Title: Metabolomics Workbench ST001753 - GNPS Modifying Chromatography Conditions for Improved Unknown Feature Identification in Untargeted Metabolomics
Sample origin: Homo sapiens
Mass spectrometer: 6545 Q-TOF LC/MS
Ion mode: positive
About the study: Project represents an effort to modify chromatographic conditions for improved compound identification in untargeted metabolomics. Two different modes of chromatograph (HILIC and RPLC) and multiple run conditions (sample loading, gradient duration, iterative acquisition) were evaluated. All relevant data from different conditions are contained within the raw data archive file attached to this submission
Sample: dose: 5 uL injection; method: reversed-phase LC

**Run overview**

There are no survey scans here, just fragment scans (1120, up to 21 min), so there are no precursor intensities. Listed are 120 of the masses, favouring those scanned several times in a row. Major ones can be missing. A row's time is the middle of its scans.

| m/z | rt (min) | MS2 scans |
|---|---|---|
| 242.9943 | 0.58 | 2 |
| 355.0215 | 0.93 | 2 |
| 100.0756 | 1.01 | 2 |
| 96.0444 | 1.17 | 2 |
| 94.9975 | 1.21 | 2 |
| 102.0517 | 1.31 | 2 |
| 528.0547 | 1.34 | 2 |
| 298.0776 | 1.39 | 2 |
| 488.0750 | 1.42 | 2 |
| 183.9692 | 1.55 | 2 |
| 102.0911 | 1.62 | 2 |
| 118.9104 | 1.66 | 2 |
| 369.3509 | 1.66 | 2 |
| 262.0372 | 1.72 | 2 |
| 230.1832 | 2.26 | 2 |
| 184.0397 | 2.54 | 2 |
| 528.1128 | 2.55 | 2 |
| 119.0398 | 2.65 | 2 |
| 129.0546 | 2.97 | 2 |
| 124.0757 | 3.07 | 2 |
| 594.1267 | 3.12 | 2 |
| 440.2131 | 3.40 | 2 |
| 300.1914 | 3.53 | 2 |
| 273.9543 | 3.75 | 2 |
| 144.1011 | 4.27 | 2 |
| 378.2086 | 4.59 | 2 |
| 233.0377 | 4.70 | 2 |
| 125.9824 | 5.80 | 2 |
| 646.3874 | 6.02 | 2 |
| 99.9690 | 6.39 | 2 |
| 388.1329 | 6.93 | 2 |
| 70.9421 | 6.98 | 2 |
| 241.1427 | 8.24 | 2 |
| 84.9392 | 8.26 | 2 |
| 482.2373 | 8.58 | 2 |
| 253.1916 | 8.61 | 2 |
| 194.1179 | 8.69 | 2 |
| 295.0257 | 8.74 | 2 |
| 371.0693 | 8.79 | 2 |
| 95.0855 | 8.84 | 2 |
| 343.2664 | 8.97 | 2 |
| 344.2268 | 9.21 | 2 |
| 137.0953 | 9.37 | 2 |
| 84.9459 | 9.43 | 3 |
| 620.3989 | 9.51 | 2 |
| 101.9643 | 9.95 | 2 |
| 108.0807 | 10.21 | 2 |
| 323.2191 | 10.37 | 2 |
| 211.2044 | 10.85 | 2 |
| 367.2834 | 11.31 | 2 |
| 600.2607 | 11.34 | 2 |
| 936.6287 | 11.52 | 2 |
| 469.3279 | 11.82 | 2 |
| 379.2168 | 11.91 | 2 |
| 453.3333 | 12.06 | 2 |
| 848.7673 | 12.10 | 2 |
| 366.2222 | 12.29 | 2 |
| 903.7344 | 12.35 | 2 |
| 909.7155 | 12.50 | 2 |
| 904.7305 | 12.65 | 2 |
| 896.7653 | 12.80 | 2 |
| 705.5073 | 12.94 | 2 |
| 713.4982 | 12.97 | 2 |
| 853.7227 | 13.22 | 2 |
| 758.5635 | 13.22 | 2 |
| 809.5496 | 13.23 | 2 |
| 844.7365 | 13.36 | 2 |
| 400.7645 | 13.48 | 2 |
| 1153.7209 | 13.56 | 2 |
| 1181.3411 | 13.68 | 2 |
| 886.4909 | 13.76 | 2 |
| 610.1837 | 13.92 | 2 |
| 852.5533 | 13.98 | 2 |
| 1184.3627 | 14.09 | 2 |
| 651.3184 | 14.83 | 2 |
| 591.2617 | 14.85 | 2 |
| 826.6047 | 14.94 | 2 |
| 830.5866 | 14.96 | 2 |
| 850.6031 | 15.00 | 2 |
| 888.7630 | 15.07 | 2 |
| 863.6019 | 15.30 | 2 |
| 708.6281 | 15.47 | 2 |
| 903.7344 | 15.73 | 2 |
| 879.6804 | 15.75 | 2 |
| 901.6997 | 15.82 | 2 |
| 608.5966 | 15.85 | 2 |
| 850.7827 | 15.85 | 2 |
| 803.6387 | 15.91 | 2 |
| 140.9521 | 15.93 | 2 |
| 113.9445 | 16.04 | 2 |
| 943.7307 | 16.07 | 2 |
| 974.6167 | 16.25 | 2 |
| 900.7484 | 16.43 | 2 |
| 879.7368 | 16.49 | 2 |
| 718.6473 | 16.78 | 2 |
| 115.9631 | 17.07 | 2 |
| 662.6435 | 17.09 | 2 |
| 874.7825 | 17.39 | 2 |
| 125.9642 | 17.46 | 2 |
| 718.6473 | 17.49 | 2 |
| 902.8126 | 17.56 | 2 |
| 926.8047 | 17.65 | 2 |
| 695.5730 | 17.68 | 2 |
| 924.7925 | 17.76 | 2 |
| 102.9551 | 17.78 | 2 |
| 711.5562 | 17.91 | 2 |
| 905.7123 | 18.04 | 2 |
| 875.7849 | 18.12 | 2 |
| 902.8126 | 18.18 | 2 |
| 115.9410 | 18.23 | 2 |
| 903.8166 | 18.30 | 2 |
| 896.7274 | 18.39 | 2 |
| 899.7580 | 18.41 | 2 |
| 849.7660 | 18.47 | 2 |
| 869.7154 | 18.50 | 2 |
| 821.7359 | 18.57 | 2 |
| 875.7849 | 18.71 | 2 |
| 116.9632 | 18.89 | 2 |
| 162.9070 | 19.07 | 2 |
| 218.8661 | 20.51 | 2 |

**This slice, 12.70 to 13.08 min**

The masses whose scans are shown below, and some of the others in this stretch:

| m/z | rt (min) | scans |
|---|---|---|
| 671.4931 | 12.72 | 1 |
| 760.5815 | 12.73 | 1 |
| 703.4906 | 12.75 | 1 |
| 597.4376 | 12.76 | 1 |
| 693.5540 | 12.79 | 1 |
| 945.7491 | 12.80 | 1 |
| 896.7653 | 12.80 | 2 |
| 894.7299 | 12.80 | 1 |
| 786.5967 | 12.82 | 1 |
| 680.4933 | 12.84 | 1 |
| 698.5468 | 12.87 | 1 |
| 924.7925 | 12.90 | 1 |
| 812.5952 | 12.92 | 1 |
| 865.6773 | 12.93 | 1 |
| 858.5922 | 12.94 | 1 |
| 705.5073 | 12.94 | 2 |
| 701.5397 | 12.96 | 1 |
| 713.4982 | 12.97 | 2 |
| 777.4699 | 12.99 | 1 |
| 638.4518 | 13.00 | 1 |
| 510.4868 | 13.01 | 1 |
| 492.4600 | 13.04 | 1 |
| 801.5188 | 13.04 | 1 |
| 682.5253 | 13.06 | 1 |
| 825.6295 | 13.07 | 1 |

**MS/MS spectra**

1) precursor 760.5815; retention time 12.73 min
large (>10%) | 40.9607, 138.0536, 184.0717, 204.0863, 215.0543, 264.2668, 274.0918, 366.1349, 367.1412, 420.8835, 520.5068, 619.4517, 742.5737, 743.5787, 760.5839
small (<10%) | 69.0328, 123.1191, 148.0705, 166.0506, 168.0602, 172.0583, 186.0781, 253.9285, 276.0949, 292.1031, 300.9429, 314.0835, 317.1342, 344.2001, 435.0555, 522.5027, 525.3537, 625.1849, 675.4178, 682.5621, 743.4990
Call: phosphatidylcholine; PC 34:1; C42H82NO8P; [M+H]+. Only the total of carbons and double bonds is known.
Fragment ions: m/z 69.0328 C4H5O+; m/z 138.0536 C7H8NO2+; m/z 166.0506 C8H8NO3+; m/z 184.0717 C5H15NO4P+; m/z 204.0863 C8H14NO5+; m/z 264.2668 C18H34N+; m/z 520.5068 C34H66NO2+; m/z 525.3537 C26H54O8P+; m/z 742.5737 C42H81NO7P+ (H2O lost); m/z 760.5839 precursor

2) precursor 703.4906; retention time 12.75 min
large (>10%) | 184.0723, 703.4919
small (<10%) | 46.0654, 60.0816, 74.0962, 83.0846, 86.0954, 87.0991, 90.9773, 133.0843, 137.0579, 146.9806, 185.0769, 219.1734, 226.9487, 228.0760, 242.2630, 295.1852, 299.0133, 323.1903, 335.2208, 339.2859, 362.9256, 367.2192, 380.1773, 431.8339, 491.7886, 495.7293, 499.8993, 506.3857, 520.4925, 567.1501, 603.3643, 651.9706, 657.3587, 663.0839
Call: By mass alone: 86.0954 C5H12N+, 83.0846 C6H11+, 60.0816 C3H10N+, 46.0654 C2H8N+.

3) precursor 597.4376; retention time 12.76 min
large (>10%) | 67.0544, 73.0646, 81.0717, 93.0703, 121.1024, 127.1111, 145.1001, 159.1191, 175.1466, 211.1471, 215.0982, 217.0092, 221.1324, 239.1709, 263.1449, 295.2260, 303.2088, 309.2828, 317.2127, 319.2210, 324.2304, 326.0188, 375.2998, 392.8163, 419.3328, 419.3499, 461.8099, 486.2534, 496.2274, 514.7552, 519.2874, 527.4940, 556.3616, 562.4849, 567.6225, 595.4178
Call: By mass alone: 93.0703 C7H9+, 67.0544 C5H7+.

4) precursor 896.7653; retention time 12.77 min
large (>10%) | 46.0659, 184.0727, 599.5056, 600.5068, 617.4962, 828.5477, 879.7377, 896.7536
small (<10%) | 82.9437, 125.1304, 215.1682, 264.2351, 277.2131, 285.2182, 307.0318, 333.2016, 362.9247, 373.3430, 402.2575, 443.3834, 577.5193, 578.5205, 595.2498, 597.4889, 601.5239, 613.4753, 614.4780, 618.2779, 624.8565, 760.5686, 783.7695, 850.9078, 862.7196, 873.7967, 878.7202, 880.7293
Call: Best ion formula, uncertain: C57H102NO6+. (p = 0.81).
Fragment ions: m/z 577.5193 C37H69O4+; m/z 597.4889 C39H65O4+; m/z 599.5056 C39H67O4+; m/z 614.4780 C38H64NO5+; m/z 617.4962 C38H67NO5+•; m/z 879.7377 C57H99O6+ (NH3 lost)

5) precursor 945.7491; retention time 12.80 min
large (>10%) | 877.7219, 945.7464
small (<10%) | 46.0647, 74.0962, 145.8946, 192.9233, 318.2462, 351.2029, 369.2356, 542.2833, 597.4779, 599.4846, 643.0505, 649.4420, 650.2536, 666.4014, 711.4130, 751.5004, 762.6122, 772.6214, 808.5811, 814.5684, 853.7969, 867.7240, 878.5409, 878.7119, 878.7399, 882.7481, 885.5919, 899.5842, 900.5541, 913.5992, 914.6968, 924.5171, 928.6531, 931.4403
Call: By mass alone: 74.0962 C4H12N+, 46.0647 C2H8N+.

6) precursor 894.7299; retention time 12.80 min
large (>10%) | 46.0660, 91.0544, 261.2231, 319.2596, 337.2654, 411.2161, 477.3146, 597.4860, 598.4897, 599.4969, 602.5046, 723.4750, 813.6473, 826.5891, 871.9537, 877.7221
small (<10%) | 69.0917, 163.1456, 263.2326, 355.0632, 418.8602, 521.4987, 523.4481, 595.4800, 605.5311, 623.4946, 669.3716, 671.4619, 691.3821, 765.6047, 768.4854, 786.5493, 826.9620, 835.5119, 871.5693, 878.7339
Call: By mass alone: 91.0544 C7H7+, 46.0660 C2H8N+.

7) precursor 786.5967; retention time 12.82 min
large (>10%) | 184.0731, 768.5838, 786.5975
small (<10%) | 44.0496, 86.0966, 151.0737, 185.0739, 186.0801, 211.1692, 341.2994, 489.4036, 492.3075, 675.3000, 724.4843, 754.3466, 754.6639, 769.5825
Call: Lipid: PC 36:2 (C44H84NO8P, [M+H]+). Sum composition; the individual chains are not resolved.
Fragment ions: m/z 86.0966 C5H12N+; m/z 184.0731 C5H15NO4P+; m/z 211.1692 C13H23O2+; m/z 489.4036 C28H58O4P+; m/z 492.3075 C24H47NO7P+; m/z 768.5838 C44H83NO7P+ (H2O lost); m/z 786.5975 precursor

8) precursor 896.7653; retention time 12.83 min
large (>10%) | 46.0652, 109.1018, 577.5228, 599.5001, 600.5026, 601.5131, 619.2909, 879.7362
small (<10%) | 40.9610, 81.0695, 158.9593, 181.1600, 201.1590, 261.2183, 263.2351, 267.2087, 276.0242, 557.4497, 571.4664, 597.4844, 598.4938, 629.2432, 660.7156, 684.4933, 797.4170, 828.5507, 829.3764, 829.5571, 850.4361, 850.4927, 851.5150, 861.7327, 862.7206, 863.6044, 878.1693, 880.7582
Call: Ion formula C57H102NO6+; adduct and structure open. (p = 1.00). Class: Glycerolipids.
Fragment ions: m/z 81.0695 C6H9+; m/z 109.1018 C8H13+; m/z 263.2351 C18H31O+; m/z 267.2087 C20H27+; m/z 577.5228 C40H67NO+•; m/z 597.4844 C39H65O4+; m/z 599.5001 C39H67O4+; m/z 861.7327 C57H97O5+ (H2O + NH3 lost); m/z 862.7206 C56H96NO5+; m/z 879.7362 C57H99O6+ (NH3 lost)

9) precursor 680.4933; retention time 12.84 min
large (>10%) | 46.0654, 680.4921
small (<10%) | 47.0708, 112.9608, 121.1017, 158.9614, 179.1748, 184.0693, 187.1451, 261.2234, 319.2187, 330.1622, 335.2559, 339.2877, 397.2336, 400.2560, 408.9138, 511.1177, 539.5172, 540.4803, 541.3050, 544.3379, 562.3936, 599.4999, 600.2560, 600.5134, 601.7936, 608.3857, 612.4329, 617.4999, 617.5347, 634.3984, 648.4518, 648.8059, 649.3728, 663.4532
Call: Mass differences fit C5H8 to 612.4329. By mass alone: 121.1017 C9H13+, 46.0654 C2H8N+.

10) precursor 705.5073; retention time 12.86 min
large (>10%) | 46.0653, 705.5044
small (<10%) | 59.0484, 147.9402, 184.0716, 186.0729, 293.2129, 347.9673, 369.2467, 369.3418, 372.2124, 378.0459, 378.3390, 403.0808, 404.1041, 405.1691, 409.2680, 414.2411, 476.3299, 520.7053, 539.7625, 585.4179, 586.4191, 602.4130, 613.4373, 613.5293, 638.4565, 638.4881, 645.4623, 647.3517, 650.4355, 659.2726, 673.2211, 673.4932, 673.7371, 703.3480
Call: By mass alone: 59.0484 C3H7O+, 46.0653 C2H8N+.

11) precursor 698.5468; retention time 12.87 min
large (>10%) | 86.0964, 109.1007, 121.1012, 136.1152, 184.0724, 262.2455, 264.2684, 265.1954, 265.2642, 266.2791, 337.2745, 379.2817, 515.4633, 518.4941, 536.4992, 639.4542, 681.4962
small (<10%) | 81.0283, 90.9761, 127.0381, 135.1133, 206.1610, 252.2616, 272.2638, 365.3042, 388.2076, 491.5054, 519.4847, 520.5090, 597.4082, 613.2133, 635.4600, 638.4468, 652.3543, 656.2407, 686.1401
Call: By mass alone: 121.1012 C9H13+, 109.1007 C8H13+, 86.0964 C5H12N+.

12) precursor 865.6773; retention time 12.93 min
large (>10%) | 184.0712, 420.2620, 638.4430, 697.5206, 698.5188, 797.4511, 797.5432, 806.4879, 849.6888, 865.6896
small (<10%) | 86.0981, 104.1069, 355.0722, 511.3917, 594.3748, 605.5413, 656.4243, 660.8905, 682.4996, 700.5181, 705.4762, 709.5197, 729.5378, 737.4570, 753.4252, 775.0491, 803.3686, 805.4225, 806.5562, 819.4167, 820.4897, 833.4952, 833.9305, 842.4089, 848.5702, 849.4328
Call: Tentatively the lipid PC O-42:6 (C50H90NO7P, [M+NH4]+).

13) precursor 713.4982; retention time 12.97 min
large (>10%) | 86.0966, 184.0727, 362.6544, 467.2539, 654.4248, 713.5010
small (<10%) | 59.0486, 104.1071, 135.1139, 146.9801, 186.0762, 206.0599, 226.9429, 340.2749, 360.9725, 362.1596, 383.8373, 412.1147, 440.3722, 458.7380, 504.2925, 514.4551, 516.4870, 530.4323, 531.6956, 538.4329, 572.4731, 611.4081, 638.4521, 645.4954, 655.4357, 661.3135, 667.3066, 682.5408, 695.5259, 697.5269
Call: Mass differences fit C3H9N to 654.4248. By mass alone: 104.1071 C5H14NO+, 86.0966 C5H12N+, 59.0486 C3H7O+.

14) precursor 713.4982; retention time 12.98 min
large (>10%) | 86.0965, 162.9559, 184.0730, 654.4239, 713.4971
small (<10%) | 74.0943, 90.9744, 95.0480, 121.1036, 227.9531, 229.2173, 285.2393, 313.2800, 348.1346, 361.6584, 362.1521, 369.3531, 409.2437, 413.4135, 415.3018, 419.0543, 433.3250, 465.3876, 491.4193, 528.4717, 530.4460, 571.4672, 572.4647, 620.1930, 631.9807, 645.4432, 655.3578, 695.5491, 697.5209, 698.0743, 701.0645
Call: Mass differences fit C3H9N to 654.4239. By mass alone: 86.0965 C5H12N+.

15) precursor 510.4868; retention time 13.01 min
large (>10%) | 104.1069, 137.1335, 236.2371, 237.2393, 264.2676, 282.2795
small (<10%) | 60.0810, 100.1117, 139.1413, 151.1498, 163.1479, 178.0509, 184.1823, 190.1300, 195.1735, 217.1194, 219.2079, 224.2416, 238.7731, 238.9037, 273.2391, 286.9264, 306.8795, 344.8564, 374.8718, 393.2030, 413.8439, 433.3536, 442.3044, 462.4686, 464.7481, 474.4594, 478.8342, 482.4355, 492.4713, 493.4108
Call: Lipid: Cer 32:1;O2 (C32H63NO3, [M+H]+). Only the total of carbons and double bonds is known.
Fragment ions: m/z 137.1335 C10H17+; m/z 163.1479 C12H19+; m/z 195.1735 C13H23O+; m/z 236.2371 C16H30N+; m/z 264.2676 C18H34N+; m/z 282.2795 C18H36NO+

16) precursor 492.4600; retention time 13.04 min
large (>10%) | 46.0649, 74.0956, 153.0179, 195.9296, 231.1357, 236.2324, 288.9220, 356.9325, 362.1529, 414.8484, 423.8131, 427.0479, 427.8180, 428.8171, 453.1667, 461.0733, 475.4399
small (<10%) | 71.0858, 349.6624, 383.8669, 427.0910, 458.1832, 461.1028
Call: By mass alone: 74.0956 C4H12N+, 46.0649 C2H8N+.

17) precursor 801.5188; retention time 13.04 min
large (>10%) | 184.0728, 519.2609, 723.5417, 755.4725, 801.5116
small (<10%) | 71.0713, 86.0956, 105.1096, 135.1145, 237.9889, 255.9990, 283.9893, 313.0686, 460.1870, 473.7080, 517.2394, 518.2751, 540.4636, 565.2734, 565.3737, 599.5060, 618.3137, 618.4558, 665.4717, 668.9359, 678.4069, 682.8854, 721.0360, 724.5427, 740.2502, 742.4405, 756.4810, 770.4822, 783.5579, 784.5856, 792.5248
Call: Mass differences fit C2H6O to 755.4725, C3H9N to 742.4405. By mass alone: 86.0956 C5H12N+.

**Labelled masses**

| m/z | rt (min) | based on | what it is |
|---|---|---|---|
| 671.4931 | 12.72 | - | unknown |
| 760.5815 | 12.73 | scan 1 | PC 34:1, C42H82NO8P [M+H]+ |
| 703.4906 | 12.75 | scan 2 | unknown |
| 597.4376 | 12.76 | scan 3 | unknown |
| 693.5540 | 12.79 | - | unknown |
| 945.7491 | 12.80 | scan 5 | unknown |
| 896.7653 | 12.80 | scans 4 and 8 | tentatively C57H102NO6+ |
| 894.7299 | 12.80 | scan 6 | unknown |
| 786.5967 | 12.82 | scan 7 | PC 36:2, C44H84NO8P [M+H]+ |
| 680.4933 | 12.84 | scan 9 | unknown |
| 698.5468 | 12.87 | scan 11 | unknown |
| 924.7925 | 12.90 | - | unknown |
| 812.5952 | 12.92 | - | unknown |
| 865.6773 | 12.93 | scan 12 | tentatively PC O-42:6, C50H90NO7P [M+NH4]+ |
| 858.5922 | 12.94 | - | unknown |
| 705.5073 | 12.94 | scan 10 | unknown |
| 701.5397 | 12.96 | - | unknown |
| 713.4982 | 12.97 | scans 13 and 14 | unknown |
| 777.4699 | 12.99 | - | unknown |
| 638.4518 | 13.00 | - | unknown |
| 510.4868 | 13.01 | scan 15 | Cer 32:1;O2, C32H63NO3 [M+H]+ |
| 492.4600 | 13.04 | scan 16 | unknown |
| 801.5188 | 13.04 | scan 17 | unknown |
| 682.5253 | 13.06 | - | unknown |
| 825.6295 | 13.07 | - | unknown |